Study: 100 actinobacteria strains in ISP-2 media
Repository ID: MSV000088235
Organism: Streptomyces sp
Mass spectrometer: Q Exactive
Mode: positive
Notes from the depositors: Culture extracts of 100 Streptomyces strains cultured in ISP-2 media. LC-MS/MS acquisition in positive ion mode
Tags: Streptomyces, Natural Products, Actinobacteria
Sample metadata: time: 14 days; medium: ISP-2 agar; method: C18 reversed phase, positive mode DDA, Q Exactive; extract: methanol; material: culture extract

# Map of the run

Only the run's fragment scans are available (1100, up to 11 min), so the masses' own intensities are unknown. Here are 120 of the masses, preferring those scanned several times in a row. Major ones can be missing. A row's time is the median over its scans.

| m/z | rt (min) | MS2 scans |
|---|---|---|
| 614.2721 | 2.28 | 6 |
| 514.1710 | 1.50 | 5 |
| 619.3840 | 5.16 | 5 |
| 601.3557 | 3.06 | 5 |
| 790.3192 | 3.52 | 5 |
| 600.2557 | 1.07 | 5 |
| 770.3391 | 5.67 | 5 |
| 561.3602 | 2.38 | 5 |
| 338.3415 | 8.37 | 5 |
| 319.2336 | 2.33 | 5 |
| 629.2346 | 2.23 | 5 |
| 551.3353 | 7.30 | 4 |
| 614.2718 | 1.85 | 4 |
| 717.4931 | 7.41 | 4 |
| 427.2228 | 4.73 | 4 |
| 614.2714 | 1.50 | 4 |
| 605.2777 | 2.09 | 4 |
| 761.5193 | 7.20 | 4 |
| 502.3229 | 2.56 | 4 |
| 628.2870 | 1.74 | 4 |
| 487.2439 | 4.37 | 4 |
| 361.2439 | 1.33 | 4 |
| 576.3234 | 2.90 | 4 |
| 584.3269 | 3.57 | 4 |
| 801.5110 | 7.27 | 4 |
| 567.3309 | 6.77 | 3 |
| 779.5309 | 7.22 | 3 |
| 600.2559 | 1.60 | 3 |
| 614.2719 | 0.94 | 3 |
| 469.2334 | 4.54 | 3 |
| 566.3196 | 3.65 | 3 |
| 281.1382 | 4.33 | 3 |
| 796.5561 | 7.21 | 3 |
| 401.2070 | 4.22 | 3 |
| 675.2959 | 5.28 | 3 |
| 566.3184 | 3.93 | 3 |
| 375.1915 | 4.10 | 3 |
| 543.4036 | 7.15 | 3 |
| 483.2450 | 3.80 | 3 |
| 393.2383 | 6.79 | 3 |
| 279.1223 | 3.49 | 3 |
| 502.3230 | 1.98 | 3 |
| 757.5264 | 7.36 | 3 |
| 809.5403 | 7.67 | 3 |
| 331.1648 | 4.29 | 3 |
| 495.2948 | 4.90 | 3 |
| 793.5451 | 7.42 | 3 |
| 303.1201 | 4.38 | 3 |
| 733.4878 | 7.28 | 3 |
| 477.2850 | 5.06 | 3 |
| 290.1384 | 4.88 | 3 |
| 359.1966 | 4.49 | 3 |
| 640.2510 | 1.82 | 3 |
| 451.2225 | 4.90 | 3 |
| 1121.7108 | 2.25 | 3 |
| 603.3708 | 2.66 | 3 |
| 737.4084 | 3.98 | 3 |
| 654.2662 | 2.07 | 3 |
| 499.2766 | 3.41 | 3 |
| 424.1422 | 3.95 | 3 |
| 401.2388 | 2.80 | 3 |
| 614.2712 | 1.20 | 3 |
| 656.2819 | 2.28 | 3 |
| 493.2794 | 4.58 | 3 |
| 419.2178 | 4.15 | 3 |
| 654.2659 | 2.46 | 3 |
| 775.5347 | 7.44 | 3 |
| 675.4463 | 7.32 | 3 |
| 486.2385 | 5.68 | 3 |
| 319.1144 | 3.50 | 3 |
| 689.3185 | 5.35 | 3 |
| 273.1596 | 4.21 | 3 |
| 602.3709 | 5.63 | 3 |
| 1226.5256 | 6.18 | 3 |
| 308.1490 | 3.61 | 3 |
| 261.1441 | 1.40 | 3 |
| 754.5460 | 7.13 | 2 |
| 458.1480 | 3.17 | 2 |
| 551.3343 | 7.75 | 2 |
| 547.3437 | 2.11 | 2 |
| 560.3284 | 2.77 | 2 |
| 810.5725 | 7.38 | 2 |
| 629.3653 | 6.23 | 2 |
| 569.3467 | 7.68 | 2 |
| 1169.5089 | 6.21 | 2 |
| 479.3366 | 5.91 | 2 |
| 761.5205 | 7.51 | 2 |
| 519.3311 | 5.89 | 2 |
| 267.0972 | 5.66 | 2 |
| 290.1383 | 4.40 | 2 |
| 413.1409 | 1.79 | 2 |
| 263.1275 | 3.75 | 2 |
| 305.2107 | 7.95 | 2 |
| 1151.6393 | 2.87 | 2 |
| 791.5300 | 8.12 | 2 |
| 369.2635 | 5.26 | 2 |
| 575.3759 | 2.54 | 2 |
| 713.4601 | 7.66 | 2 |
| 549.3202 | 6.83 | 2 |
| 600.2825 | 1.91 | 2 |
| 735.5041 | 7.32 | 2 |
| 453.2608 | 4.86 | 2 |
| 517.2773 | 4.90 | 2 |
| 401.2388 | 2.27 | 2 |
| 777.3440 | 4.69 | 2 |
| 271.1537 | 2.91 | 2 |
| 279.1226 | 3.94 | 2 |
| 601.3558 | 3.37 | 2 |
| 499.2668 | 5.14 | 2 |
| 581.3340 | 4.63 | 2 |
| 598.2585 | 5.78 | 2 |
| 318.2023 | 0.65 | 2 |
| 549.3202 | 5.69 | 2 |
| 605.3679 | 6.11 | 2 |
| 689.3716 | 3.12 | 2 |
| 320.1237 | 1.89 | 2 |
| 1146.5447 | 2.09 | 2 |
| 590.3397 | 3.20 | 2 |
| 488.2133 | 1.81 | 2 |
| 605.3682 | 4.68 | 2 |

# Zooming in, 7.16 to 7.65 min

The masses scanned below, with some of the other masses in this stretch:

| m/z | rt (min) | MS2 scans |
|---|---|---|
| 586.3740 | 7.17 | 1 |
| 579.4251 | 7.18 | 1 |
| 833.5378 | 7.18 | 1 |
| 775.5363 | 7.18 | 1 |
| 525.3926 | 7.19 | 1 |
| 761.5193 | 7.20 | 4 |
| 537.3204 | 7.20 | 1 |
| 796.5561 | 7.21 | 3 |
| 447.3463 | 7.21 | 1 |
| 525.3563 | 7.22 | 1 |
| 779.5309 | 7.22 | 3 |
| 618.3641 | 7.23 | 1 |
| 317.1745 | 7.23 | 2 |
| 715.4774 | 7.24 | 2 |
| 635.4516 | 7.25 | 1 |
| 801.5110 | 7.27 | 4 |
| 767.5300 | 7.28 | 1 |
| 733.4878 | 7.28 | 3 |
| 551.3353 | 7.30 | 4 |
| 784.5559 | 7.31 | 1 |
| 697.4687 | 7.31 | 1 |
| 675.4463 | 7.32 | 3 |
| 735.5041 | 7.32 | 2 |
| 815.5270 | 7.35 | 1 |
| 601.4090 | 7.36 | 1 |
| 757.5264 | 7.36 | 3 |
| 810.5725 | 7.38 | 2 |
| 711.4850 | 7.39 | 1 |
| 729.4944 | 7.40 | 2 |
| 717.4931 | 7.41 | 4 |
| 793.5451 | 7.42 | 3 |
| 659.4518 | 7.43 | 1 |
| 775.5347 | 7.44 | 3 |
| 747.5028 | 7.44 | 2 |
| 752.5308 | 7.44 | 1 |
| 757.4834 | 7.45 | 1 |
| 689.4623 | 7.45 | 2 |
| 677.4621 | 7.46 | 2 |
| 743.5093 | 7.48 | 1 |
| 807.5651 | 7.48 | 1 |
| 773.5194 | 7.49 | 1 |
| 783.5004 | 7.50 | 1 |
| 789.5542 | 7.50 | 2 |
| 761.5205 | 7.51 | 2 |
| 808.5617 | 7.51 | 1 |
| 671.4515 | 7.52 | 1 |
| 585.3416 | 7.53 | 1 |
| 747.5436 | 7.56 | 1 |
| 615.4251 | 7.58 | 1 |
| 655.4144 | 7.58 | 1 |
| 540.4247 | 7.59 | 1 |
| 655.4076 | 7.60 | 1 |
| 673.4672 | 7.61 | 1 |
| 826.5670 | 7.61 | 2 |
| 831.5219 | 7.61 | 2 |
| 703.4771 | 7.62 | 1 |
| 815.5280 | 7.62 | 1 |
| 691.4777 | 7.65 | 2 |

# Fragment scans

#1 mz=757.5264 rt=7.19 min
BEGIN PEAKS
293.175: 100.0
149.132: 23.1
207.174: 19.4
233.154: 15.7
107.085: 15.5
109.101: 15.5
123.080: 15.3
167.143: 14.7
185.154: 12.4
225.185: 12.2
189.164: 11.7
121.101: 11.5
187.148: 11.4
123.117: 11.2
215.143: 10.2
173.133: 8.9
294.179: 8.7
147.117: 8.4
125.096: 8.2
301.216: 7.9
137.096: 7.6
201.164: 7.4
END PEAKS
Best ion formula, uncertain: C45H73O9+. Another ion of the same compound would help confirm this.
Peak assignments:
  301.216 C20H29O2+
  293.175 C17H25O4+
  233.154 C15H21O2+
  225.185 C14H25O2+
  215.143 C15H19O+
  207.174 C14H23O+
  201.164 C15H21+
  189.164 C14H21+
  187.148 C14H19+
  185.154 C11H21O2+
  173.133 C13H17+
  167.143 C11H19O+
  149.132 C11H17+
  147.117 C11H15+
  137.096 C9H13O+
  125.096 C8H13O+
  123.117 C9H15+
  121.101 C9H13+
  109.101 C8H13+
  107.085 C8H11+

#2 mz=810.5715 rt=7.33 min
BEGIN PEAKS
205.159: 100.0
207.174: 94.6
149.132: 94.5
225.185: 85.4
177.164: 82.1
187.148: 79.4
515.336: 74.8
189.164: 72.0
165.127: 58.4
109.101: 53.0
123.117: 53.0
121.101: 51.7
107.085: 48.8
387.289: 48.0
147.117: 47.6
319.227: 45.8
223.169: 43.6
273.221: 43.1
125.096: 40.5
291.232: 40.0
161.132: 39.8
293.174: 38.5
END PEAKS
C45H80NO11+; most likely C45H76O11 as [M+NH4]+. No structure assigned.
Peak assignments:
  387.289 C25H39O3+
  319.227 C20H31O3+
  293.174 C17H25O4+
  291.232 C19H31O2+
  273.221 C19H29O+
  225.185 C14H25O2+
  223.169 C14H23O2+
  207.174 C14H23O+
  205.159 C14H21O+
  189.164 C14H21+
  187.148 C14H19+
  177.164 C13H21+
  165.127 C11H17O+
  161.132 C12H17+
  149.132 C11H17+
  147.117 C11H15+
  125.096 C8H13O+
  123.117 C9H15+
  121.101 C9H13+
  109.101 C8H13+
  107.085 C8H11+

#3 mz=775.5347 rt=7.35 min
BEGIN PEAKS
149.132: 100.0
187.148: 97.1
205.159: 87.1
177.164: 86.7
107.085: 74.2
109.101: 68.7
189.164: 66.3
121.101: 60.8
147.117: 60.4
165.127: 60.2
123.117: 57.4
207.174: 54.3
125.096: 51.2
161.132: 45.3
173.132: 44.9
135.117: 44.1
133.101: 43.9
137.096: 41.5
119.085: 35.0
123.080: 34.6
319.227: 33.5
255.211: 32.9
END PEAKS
Elutes with scan 2, and the two masses fit one molecule, C45H76O11, as [M+NH4]+ there and [M+H-H2O]+ here. Without that clue: Oligomycin C, CCC1C=CC=CCC(C)C(O)C(C)C(=O)C(C)C(O)C(C)C(=O)C(C)C(O)C(C)C=CC(=O)OC2C(C)C(CC1)OC1(CCC(C)C(CC(C)O)O1)C2C or a close isomer (C45H74O10, [M+H]+).
Ranked candidates for C45H74O10 [M+H]+:
  Oligomycin C, CCC1C=CC=CCC(C)C(O)C(C)C(=O)C(C)C(O)C(C)C(=O)C(C)C(O)C(C)C=CC(=O)OC2C(C)C(CC1)OC1(CCC(C)C(CC(C)O)O1)C2C: 0.16
  not listed: 0.84
Peak assignments:
  319.227 C20H31O3+
  255.211 C19H27+
  207.174 C14H23O+
  205.159 C14H21O+
  189.164 C14H21+
  187.148 C14H19+
  177.164 C13H21+
  173.132 C13H17+
  165.127 C11H17O+
  161.132 C12H17+
  149.132 C11H17+
  147.117 C11H15+
  137.096 C9H13O+
  135.117 C10H15+
  133.101 C10H13+
  125.096 C8H13O+
  123.117 C9H15+
  121.101 C9H13+
  119.085 C9H11+
  109.101 C8H13+
  107.085 C8H11+

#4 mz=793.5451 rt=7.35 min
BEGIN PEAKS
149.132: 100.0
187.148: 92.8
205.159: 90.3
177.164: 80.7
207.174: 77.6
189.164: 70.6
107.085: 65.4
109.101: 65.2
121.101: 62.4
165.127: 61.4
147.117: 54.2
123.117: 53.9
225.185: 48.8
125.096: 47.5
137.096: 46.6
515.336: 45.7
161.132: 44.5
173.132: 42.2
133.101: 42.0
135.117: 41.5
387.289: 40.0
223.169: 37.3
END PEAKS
Comes out with scan 2, and the two masses fit one molecule, C45H76O11, as [M+NH4]+ there and [M+H]+ here. That would make the ion C45H77O11+.
Peak assignments:
  515.336 C31H47O6+
  387.289 C25H39O3+
  225.185 C14H25O2+
  223.169 C14H23O2+
  207.174 C14H23O+
  205.159 C14H21O+
  189.164 C14H21+
  187.148 C14H19+
  177.164 C13H21+
  173.132 C13H17+
  165.127 C11H17O+
  161.132 C12H17+
  149.132 C11H17+
  147.117 C11H15+
  137.096 C9H13O+
  135.117 C10H15+
  133.101 C10H13+
  125.096 C8H13O+
  123.117 C9H15+
  121.101 C9H13+
  109.101 C8H13+
  107.085 C8H11+

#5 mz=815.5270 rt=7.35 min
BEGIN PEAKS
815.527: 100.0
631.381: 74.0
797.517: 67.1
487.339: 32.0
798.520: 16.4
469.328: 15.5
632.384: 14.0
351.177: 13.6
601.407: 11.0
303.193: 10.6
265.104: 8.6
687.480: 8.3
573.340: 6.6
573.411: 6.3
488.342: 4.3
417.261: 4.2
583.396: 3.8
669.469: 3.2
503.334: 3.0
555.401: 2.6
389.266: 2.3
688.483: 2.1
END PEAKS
Comes out with scan 2, and together they fit one molecule, C45H76O11, as [M+NH4]+ there and [M+Na]+ here. So this ion is probably C45H76NaO11+.
Peak assignments:
  815.527 C45H76NaO11+ (precursor)
  797.517 C45H74NaO10+ (H2O lost)
  669.469 C39H66NaO7+
  583.396 C34H56NaO6+
  573.411 C33H58NaO6+
  503.334 C28H48NaO6+
  487.339 C28H48NaO5+
  469.328 C28H46NaO4+
  417.261 C23H38NaO5+
  351.177 C17H28NaO6+
  303.193 C17H28NaO3+
  265.104 C12H18NaO5+

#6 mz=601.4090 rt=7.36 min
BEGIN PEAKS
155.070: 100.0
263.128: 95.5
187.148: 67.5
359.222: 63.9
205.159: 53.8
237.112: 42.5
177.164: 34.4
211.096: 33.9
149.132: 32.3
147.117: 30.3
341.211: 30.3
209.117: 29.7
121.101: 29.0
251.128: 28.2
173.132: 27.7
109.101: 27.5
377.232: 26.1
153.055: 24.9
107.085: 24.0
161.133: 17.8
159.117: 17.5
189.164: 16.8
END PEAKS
Best ion formula, uncertain: C36H57O7+.
Peak assignments:
  377.232 C22H33O5+
  359.222 C22H31O4+
  341.211 C22H29O3+
  263.128 C15H19O4+
  251.128 C14H19O4+
  237.112 C13H17O4+
  211.096 C11H15O4+
  209.117 C12H17O3+
  205.159 C14H21O+
  189.164 C14H21+
  187.148 C14H19+
  177.164 C13H21+
  173.132 C13H17+
  161.133 C12H17+
  159.117 C12H15+
  155.070 C8H11O3+
  153.055 C8H9O3+
  149.132 C11H17+
  147.117 C11H15+
  121.101 C9H13+
  109.101 C8H13+
  107.085 C8H11+

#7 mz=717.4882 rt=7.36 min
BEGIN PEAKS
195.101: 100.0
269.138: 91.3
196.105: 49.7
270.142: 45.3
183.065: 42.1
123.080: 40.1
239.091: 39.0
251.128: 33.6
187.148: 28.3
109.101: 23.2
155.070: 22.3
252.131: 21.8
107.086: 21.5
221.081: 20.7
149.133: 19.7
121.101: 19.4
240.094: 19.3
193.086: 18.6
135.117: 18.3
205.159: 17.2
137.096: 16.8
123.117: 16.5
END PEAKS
Formula candidates: C37H69N2O11+ 0.10. By mass alone: 155.070 C8H11O3+, 149.133 C11H17+, 137.096 C9H13O+, 135.117 C10H15+, 123.117 C9H15+, 121.101 C9H13+, 109.101 C8H13+, 107.086 C8H11+.

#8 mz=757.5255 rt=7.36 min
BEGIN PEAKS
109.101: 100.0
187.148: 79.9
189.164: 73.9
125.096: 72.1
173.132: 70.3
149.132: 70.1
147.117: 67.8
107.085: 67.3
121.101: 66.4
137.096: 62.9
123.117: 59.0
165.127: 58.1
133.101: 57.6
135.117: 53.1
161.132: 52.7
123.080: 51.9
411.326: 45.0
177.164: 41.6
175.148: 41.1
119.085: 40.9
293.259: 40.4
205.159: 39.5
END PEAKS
Elutes with scan 3, and together they fit one molecule, C45H74O10, as [M+H]+ there and [M+H-H2O]+ here. So this ion is probably C45H73O9+.
Peak assignments:
  411.326 C28H43O2+
  205.159 C14H21O+
  189.164 C14H21+
  187.148 C14H19+
  177.164 C13H21+
  175.148 C13H19+
  173.132 C13H17+
  165.127 C11H17O+
  161.132 C12H17+
  149.132 C11H17+
  147.117 C11H15+
  137.096 C9H13O+
  135.117 C10H15+
  133.101 C10H13+
  125.096 C8H13O+
  123.117 C9H15+
  121.101 C9H13+
  119.085 C9H11+
  109.101 C8H13+
  107.085 C8H11+

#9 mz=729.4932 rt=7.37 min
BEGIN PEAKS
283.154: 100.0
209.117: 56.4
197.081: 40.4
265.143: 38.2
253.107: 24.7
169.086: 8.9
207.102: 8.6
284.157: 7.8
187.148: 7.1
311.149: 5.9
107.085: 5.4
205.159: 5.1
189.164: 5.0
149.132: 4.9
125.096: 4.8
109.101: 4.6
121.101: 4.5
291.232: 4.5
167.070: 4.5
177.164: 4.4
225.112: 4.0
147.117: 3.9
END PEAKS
Best ion formula, uncertain: C43H69O9+.
Peak assignments:
  311.149 C16H23O6+
  291.232 C19H31O2+
  283.154 C15H23O5+
  265.143 C15H21O4+
  253.107 C13H17O5+
  209.117 C12H17O3+
  207.102 C12H15O3+
  205.159 C14H21O+
  197.081 C10H13O4+
  189.164 C14H21+
  187.148 C14H19+
  177.164 C13H21+
  169.086 C9H13O3+
  167.070 C9H11O3+
  149.132 C11H17+
  125.096 C8H13O+
  121.101 C9H13+
  109.101 C8H13+
  107.085 C8H11+

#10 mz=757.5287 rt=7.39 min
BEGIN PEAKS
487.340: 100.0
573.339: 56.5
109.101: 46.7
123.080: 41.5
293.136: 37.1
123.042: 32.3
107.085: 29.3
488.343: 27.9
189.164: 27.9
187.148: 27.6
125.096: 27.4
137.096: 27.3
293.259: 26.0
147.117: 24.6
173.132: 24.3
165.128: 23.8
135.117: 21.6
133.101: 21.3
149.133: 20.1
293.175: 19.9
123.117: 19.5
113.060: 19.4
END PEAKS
Comes out with scan 3, and the two masses fit one molecule, C45H74O10, as [M+H]+ there and [M+H-H2O]+ here. Without that clue: By mass alone: 173.132 C13H17+, 165.128 C11H17O+, 149.133 C11H17+, 147.117 C11H15+, 137.096 C9H13O+, 135.117 C10H15+, 133.101 C10H13+, 125.096 C8H13O+, 123.117 C9H15+, 113.060 C6H9O2+, 109.101 C8H13+, 107.085 C8H11+.

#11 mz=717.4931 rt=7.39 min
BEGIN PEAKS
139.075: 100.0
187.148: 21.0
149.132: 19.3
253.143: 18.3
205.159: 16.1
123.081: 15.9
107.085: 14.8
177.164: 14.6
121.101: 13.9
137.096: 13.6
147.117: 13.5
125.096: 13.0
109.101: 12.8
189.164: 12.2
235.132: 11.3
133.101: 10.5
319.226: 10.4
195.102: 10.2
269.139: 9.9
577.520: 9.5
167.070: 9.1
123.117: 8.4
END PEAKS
Ion formula C42H69O9+; adduct and structure open.
Peak assignments:
  319.226 C20H31O3+
  269.139 C14H21O5+
  253.143 C14H21O4+
  235.132 C14H19O3+
  205.159 C14H21O+
  195.102 C11H15O3+
  189.164 C14H21+
  187.148 C14H19+
  177.164 C13H21+
  167.070 C9H11O3+
  149.132 C11H17+
  147.117 C11H15+
  139.075 C8H11O2+
  137.096 C9H13O+
  133.101 C10H13+
  125.096 C8H13O+
  123.117 C9H15+
  121.101 C9H13+
  109.101 C8H13+
  107.085 C8H11+

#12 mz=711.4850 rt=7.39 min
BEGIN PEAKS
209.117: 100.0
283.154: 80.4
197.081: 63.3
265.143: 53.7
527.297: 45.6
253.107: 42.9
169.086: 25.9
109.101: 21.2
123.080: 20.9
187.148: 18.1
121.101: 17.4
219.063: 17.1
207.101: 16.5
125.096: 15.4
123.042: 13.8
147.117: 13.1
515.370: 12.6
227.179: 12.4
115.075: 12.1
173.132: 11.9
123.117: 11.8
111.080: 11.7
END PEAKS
By mass alone: 173.132 C13H17+, 147.117 C11H15+, 125.096 C8H13O+, 123.117 C9H15+, 121.101 C9H13+, 115.075 C6H11O2+, 111.080 C7H11O+, 109.101 C8H13+.

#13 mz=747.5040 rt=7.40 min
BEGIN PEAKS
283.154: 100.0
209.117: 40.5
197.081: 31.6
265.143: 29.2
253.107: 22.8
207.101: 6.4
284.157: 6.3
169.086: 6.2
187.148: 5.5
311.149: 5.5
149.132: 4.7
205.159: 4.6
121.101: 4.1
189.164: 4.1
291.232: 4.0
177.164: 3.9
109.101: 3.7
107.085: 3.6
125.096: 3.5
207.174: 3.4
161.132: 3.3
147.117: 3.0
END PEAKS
Formula candidates: C43H71O10+ 0.70. If right, neutral C43H70O10, [M+H]+. If C43H71O10+: assigned ions: 311.149 C16H23O6+, 291.232 C19H31O2+, 283.154 C15H23O5+, 265.143 C15H21O4+, 253.107 C13H17O5+, 209.117 C12H17O3+, 207.101 C12H15O3+, 205.159 C14H21O+, 197.081 C10H13O4+, 189.164 C14H21+, 187.148 C14H19+, 169.086 C9H13O3+, 149.132 C11H17+, 121.101 C9H13+.

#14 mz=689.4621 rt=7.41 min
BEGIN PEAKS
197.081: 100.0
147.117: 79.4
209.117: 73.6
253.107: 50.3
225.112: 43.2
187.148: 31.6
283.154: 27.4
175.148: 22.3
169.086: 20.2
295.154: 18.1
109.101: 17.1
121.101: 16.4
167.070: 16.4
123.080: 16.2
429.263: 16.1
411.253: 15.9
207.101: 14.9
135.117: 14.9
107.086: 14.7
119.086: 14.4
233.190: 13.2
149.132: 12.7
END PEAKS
Best ion formula, uncertain: C40H65O9+.
Peak assignments:
  429.263 C26H37O5+
  411.253 C26H35O4+
  295.154 C16H23O5+
  283.154 C15H23O5+
  253.107 C13H17O5+
  233.190 C16H25O+
  225.112 C12H17O4+
  209.117 C12H17O3+
  207.101 C12H15O3+
  197.081 C10H13O4+
  187.148 C14H19+
  175.148 C13H19+
  169.086 C9H13O3+
  167.070 C9H11O3+
  149.132 C11H17+
  147.117 C11H15+
  135.117 C10H15+
  121.101 C9H13+
  119.086 C9H11+
  109.101 C8H13+
  107.086 C8H11+

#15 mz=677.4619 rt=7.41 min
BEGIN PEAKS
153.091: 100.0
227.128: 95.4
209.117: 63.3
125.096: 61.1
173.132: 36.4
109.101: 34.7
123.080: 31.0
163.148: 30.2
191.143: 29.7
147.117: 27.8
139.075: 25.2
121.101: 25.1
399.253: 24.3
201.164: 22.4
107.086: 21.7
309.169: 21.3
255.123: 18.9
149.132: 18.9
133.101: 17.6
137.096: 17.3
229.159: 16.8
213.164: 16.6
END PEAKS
Formula candidates: C39H65O9+ 0.83. If right, neutral C39H64O9, [M+H]+. If C39H65O9+: assigned product ions: 399.253 C25H35O4+, 309.169 C17H25O5+, 255.123 C13H19O5+, 229.159 C16H21O+, 227.128 C12H19O4+, 213.164 C16H21+, 209.117 C12H17O3+, 201.164 C15H21+, 191.143 C13H19O+, 173.132 C13H17+, 163.148 C12H19+, 153.091 C9H13O2+, 149.132 C11H17+, 147.117 C11H15+, 139.075 C8H11O2+, 137.096 C9H13O+, 133.101 C10H13+, 125.096 C8H13O+, 121.101 C9H13+, 109.101 C8H13+, 107.086 C8H11+.

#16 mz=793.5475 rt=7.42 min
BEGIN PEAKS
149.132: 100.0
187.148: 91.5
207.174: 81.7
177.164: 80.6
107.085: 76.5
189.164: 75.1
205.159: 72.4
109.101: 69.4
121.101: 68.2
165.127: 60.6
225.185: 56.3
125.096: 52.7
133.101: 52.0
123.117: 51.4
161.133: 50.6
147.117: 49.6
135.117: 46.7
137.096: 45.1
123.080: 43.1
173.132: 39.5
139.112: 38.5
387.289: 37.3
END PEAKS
Comes out with scan 2, and the two masses fit one molecule, C45H76O11, as [M+NH4]+ there and [M+H]+ here. That would make the ion C45H77O11+.
Peak assignments:
  387.289 C25H39O3+
  225.185 C14H25O2+
  207.174 C14H23O+
  205.159 C14H21O+
  189.164 C14H21+
  187.148 C14H19+
  177.164 C13H21+
  173.132 C13H17+
  165.127 C11H17O+
  161.133 C12H17+
  149.132 C11H17+
  147.117 C11H15+
  139.112 C9H15O+
  137.096 C9H13O+
  135.117 C10H15+
  133.101 C10H13+
  125.096 C8H13O+
  123.117 C9H15+
  121.101 C9H13+
  109.101 C8H13+
  107.085 C8H11+

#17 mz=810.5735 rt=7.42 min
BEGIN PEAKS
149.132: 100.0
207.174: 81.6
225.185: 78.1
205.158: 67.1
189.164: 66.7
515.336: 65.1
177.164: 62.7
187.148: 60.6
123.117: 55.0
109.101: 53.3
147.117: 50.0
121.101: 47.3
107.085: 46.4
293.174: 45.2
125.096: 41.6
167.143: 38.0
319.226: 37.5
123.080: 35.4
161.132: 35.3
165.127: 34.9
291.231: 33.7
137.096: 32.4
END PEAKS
C45H80NO11+; most likely C45H76O11 as [M+NH4]+. No structure assigned.
Peak assignments:
  319.226 C20H31O3+
  293.174 C17H25O4+
  291.231 C19H31O2+
  225.185 C14H25O2+
  207.174 C14H23O+
  205.158 C14H21O+
  189.164 C14H21+
  187.148 C14H19+
  177.164 C13H21+
  167.143 C11H19O+
  165.127 C11H17O+
  161.132 C12H17+
  149.132 C11H17+
  147.117 C11H15+
  137.096 C9H13O+
  125.096 C8H13O+
  123.117 C9H15+
  121.101 C9H13+
  109.101 C8H13+
  107.085 C8H11+

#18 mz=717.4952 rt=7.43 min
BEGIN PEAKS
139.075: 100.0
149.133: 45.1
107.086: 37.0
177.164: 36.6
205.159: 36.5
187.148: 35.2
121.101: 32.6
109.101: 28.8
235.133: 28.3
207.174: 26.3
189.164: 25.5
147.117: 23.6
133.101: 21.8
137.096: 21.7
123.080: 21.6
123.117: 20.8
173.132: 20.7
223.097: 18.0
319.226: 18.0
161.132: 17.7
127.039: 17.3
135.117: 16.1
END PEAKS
Ion formula C42H69O9+; adduct and structure open.
Peak assignments:
  319.226 C20H31O3+
  235.133 C14H19O3+
  223.097 C12H15O4+
  207.174 C14H23O+
  205.159 C14H21O+
  189.164 C14H21+
  187.148 C14H19+
  177.164 C13H21+
  173.132 C13H17+
  161.132 C12H17+
  149.133 C11H17+
  147.117 C11H15+
  139.075 C8H11O2+
  137.096 C9H13O+
  135.117 C10H15+
  133.101 C10H13+
  127.039 C6H7O3+
  123.117 C9H15+
  121.101 C9H13+
  109.101 C8H13+
  107.086 C8H11+

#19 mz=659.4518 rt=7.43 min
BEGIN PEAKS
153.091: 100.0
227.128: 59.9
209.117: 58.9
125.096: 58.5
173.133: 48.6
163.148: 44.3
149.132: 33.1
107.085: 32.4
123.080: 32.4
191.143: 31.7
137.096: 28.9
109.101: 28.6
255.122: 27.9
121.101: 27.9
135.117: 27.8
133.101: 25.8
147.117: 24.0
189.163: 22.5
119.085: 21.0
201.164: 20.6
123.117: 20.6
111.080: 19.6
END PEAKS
Formula candidates: C39H63O8+ 0.79. If right, neutral C39H62O8, [M+H]+. If C39H63O8+: fragments: 255.122 C13H19O5+, 227.128 C12H19O4+, 209.117 C12H17O3+, 201.164 C15H21+, 191.143 C13H19O+, 189.163 C14H21+, 173.133 C13H17+, 163.148 C12H19+, 153.091 C9H13O2+, 149.132 C11H17+, 147.117 C11H15+, 137.096 C9H13O+, 135.117 C10H15+, 133.101 C10H13+, 125.096 C8H13O+, 123.117 C9H15+, 121.101 C9H13+, 119.085 C9H11+, 111.080 C7H11O+, 109.101 C8H13+, 107.085 C8H11+.

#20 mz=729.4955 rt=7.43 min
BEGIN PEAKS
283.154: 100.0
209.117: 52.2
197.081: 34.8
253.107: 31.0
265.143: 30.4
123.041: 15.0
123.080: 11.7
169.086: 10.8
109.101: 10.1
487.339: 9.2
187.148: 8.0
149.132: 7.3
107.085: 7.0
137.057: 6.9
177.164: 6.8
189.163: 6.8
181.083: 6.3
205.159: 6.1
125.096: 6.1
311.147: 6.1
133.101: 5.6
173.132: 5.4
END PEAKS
Best ion formula, uncertain: C43H69O9+.
Peak assignments:
  283.154 C15H23O5+
  265.143 C15H21O4+
  253.107 C13H17O5+
  209.117 C12H17O3+
  205.159 C14H21O+
  197.081 C10H13O4+
  189.163 C14H21+
  187.148 C14H19+
  177.164 C13H21+
  173.132 C13H17+
  169.086 C9H13O3+
  149.132 C11H17+
  133.101 C10H13+
  125.096 C8H13O+
  109.101 C8H13+
  107.085 C8H11+

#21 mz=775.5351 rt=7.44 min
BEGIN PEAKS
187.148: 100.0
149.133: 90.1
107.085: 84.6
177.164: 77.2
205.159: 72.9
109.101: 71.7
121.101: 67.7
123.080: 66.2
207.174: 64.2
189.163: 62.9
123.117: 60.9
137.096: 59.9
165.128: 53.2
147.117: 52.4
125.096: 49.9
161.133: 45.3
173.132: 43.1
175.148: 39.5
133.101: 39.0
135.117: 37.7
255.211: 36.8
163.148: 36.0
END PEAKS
Elutes with scan 2, and the two masses fit one molecule, C45H76O11, as [M+NH4]+ there and [M+H-H2O]+ here. Going by this scan only: Oligomycin C, CCC1C=CC=CCC(C)C(O)C(C)C(=O)C(C)C(O)C(C)C(=O)C(C)C(O)C(C)C=CC(=O)OC2C(C)C(CC1)OC1(CCC(C)C(CC(C)O)O1)C2C or a close isomer (C45H74O10, [M+H]+).
Ranked candidates for C45H74O10 [M+H]+:
  Oligomycin C, CCC1C=CC=CCC(C)C(O)C(C)C(=O)C(C)C(O)C(C)C(=O)C(C)C(O)C(C)C=CC(=O)OC2C(C)C(CC1)OC1(CCC(C)C(CC(C)O)O1)C2C: 0.16
  not listed: 0.84
Peak assignments:
  255.211 C19H27+
  207.174 C14H23O+
  205.159 C14H21O+
  189.163 C14H21+
  187.148 C14H19+
  177.164 C13H21+
  175.148 C13H19+
  173.132 C13H17+
  165.128 C11H17O+
  163.148 C12H19+
  161.133 C12H17+
  149.133 C11H17+
  147.117 C11H15+
  137.096 C9H13O+
  135.117 C10H15+
  133.101 C10H13+
  125.096 C8H13O+
  123.117 C9H15+
  121.101 C9H13+
  109.101 C8H13+
  107.085 C8H11+

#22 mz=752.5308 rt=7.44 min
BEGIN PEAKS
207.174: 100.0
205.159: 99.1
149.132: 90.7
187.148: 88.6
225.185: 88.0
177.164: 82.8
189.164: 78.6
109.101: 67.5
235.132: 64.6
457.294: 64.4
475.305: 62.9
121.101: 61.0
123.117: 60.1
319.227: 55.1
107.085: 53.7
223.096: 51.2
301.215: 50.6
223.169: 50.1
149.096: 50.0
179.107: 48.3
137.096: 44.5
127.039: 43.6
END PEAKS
C42H74NO10+; most likely C42H70O10 as [M+NH4]+. No structure assigned.
Peak assignments:
  475.305 C28H43O6+
  319.227 C20H31O3+
  301.215 C20H29O2+
  235.132 C14H19O3+
  225.185 C14H25O2+
  223.169 C14H23O2+
  223.096 C12H15O4+
  207.174 C14H23O+
  205.159 C14H21O+
  189.164 C14H21+
  187.148 C14H19+
  179.107 C11H15O2+
  177.164 C13H21+
  149.132 C11H17+
  149.096 C10H13O+
  137.096 C9H13O+
  127.039 C6H7O3+
  123.117 C9H15+
  121.101 C9H13+
  109.101 C8H13+
  107.085 C8H11+

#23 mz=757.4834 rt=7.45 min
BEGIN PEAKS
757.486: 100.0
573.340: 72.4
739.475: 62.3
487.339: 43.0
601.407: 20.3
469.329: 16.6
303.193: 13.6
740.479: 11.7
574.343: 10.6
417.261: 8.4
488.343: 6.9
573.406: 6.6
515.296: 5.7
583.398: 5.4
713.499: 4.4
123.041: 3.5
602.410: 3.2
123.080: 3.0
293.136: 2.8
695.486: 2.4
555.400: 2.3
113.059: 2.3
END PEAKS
Comes out with scan 22, and the two masses fit one molecule, C42H70O10, as [M+NH4]+ there and [M+Na]+ here. That would make the ion C42H70NaO10+.
Peak assignments:
  757.486 C42H70NaO10+ (precursor)
  739.475 C42H68NaO9+ (H2O lost)
  515.296 C28H44NaO7+
  487.339 C28H48NaO5+
  417.261 C23H38NaO5+
  303.193 C17H28NaO3+
  123.041 C5H8NaO2+

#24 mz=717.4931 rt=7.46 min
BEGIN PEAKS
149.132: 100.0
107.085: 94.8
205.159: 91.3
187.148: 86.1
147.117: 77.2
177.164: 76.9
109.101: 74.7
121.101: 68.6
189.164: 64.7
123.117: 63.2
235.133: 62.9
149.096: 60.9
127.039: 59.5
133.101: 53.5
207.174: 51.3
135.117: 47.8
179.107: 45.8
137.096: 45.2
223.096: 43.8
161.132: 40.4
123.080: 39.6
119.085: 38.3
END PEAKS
Appears at about the same time as scan 22, and together they fit one molecule, C42H70O10, as [M+NH4]+ there and [M+H-H2O]+ here. So this ion is probably C42H69O9+.
Peak assignments:
  235.133 C14H19O3+
  223.096 C12H15O4+
  207.174 C14H23O+
  205.159 C14H21O+
  189.164 C14H21+
  187.148 C14H19+
  179.107 C11H15O2+
  177.164 C13H21+
  161.132 C12H17+
  149.132 C11H17+
  149.096 C10H13O+
  147.117 C11H15+
  137.096 C9H13O+
  135.117 C10H15+
  133.101 C10H13+
  127.039 C6H7O3+
  123.117 C9H15+
  121.101 C9H13+
  119.085 C9H11+
  109.101 C8H13+
  107.085 C8H11+

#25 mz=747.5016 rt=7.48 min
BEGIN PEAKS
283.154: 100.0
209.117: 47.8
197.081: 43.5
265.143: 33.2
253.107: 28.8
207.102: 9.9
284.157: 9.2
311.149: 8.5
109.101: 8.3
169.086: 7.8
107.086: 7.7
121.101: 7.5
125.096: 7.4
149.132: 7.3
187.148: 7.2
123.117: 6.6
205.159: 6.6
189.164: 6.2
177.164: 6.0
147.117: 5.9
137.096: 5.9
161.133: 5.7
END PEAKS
Formula candidates: C43H71O10+ 0.26; C41H72NaO10+ 0.11. By mass alone: 169.086 C9H13O3+, 161.133 C12H17+, 149.132 C11H17+, 147.117 C11H15+, 137.096 C9H13O+, 125.096 C8H13O+, 123.117 C9H15+, 121.101 C9H13+, 109.101 C8H13+, 107.086 C8H11+.

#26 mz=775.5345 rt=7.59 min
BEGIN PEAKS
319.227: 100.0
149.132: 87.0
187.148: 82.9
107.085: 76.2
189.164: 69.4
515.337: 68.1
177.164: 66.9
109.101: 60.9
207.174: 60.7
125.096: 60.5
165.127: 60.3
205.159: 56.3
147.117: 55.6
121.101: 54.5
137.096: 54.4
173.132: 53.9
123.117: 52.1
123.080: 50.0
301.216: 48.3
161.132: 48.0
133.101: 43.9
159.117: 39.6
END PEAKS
This mass peaks at the same time as that of scan 2, and the two masses fit one molecule, C45H76O11, as [M+NH4]+ there and [M+H-H2O]+ here. From this scan alone: [M+H]+ of C45H74O10; probably Oligomycin C, CCC1C=CC=CCC(C)C(O)C(C)C(=O)C(C)C(O)C(C)C(=O)C(C)C(O)C(C)C=CC(=O)OC2C(C)C(CC1)OC1(CCC(C)C(CC(C)O)O1)C2C or a near isomer.
Ranked candidates for C45H74O10 [M+H]+:
  Oligomycin C, CCC1C=CC=CCC(C)C(O)C(C)C(=O)C(C)C(O)C(C)C(=O)C(C)C(O)C(C)C=CC(=O)OC2C(C)C(CC1)OC1(CCC(C)C(CC(C)O)O1)C2C: 0.16
  not listed: 0.84
Peak assignments:
  515.337 C31H47O6+
  319.227 C20H31O3+
  301.216 C20H29O2+
  207.174 C14H23O+
  205.159 C14H21O+
  189.164 C14H21+
  187.148 C14H19+
  177.164 C13H21+
  173.132 C13H17+
  165.127 C11H17O+
  161.132 C12H17+
  159.117 C12H15+
  149.132 C11H17+
  147.117 C11H15+
  137.096 C9H13O+
  133.101 C10H13+
  125.096 C8H13O+
  123.117 C9H15+
  121.101 C9H13+
  109.101 C8H13+
  107.085 C8H11+

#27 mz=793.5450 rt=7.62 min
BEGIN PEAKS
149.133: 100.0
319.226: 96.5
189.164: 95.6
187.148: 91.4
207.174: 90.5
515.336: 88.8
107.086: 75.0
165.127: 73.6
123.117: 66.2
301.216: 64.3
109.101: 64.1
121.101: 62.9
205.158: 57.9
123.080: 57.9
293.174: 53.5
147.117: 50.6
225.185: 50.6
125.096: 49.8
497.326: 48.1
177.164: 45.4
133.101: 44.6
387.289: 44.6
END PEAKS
This mass peaks at the same time as that of scan 2, and together they fit one molecule, C45H76O11, as [M+NH4]+ there and [M+H]+ here. So this ion is probably C45H77O11+.
Peak assignments:
  515.336 C31H47O6+
  387.289 C25H39O3+
  319.226 C20H31O3+
  301.216 C20H29O2+
  293.174 C17H25O4+
  225.185 C14H25O2+
  207.174 C14H23O+
  205.158 C14H21O+
  189.164 C14H21+
  187.148 C14H19+
  177.164 C13H21+
  165.127 C11H17O+
  149.133 C11H17+
  147.117 C11H15+
  133.101 C10H13+
  125.096 C8H13O+
  123.117 C9H15+
  121.101 C9H13+
  109.101 C8H13+
  107.086 C8H11+

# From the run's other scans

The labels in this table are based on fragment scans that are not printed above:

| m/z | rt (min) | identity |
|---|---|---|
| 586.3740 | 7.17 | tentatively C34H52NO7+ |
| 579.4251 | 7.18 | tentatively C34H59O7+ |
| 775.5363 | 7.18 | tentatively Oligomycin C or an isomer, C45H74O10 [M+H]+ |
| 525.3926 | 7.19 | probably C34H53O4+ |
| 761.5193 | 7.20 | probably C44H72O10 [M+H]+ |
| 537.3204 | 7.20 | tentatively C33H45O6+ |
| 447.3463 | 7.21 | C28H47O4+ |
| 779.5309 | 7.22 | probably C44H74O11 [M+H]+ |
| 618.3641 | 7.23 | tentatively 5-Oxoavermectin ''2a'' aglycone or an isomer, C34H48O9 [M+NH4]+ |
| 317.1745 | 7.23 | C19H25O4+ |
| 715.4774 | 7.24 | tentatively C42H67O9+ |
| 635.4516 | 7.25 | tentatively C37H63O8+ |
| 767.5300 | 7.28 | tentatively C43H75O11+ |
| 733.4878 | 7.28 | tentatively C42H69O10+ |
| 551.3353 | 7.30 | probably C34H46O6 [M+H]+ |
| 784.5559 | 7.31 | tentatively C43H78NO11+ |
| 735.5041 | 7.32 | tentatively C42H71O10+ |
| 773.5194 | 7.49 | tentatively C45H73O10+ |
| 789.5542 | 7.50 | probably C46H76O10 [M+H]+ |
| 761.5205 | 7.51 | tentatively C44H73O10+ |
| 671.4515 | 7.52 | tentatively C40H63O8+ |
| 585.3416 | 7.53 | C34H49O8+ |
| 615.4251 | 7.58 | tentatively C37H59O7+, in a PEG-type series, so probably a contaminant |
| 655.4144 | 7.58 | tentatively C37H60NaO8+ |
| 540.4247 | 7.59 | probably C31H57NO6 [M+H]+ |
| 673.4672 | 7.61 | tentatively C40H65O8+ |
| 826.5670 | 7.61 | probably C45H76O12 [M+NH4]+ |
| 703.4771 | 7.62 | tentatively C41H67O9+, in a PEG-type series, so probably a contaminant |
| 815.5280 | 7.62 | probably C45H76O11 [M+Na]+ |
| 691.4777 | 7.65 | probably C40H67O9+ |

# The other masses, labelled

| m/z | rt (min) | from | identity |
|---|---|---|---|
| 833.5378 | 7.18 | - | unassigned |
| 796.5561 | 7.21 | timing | probably [M+NH4]+ of the molecule that gives 779.5309 (C44H74O11) |
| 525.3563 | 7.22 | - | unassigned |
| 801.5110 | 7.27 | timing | probably [M+Na]+ of the molecule that gives 779.5309 (C44H74O11) |
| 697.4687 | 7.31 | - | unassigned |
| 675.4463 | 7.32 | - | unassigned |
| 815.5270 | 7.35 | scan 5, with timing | probably [M+Na]+ of the molecule that gives 793.5451 (C45H76O11) |
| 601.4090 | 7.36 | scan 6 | tentatively C36H57O7+ |
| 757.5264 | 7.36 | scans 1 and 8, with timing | probably [M+H-H2O]+ of the molecule that gives 775.5347 (Oligomycin C or an isomer) |
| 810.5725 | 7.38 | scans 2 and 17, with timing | probably [M+NH4]+ of the molecule that gives 793.5451 (C45H76O11) |
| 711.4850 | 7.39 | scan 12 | unassigned |
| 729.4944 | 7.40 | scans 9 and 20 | tentatively C43H69O9+ |
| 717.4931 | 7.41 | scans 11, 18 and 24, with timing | probably [M+H-H2O]+ of the molecule that gives 752.5308 (C42H70O10) |
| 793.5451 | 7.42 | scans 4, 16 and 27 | probably C45H76O11 [M+H]+ |
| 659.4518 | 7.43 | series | probably a PEG-type polymer or detergent, one of a series with steps of C2H4O |
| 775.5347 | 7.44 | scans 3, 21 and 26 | Oligomycin C or an isomer, C45H74O10 [M+H]+ |
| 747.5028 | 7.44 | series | probably a PEG-type polymer or detergent, one of a series with steps of C2H4O |
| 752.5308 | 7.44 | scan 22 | probably C42H70O10 [M+NH4]+ |
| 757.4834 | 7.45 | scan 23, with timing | probably [M+Na]+ of the molecule that gives 752.5308 (C42H70O10) |
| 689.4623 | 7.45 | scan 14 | tentatively C40H65O9+ |
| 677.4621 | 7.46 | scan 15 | unassigned |
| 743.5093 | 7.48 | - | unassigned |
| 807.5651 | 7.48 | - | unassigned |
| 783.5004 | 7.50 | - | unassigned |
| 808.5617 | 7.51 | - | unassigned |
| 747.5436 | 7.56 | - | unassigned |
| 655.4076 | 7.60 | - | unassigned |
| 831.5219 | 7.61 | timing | probably [M+Na]+ of the molecule that gives 826.5670 (C45H76O12) |

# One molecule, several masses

- At 7.22 min, 3 masses probably come from one molecule, C44H74O11: 779.5309 [M+H]+, 801.5110 [M+Na]+ and 796.5561 [M+NH4]+.
- At 7.42 min, 3 masses probably come from one molecule, C45H76O11: 793.5451 [M+H]+, 815.5270 [M+Na]+ and 810.5725 [M+NH4]+.
- At 7.44 min, 2 masses probably come from one molecule, Oligomycin C or an isomer (C45H74O10): 775.5347 [M+H]+ and 757.5264 [M+H-H2O]+.
- At 7.44 min, 3 masses probably come from one molecule, C42H70O10: 752.5308 [M+NH4]+, 757.4834 [M+Na]+ and 717.4931 [M+H-H2O]+.
- At 7.61 min, 2 masses probably come from one molecule, C45H76O12: 826.5670 [M+NH4]+ and 831.5219 [M+Na]+.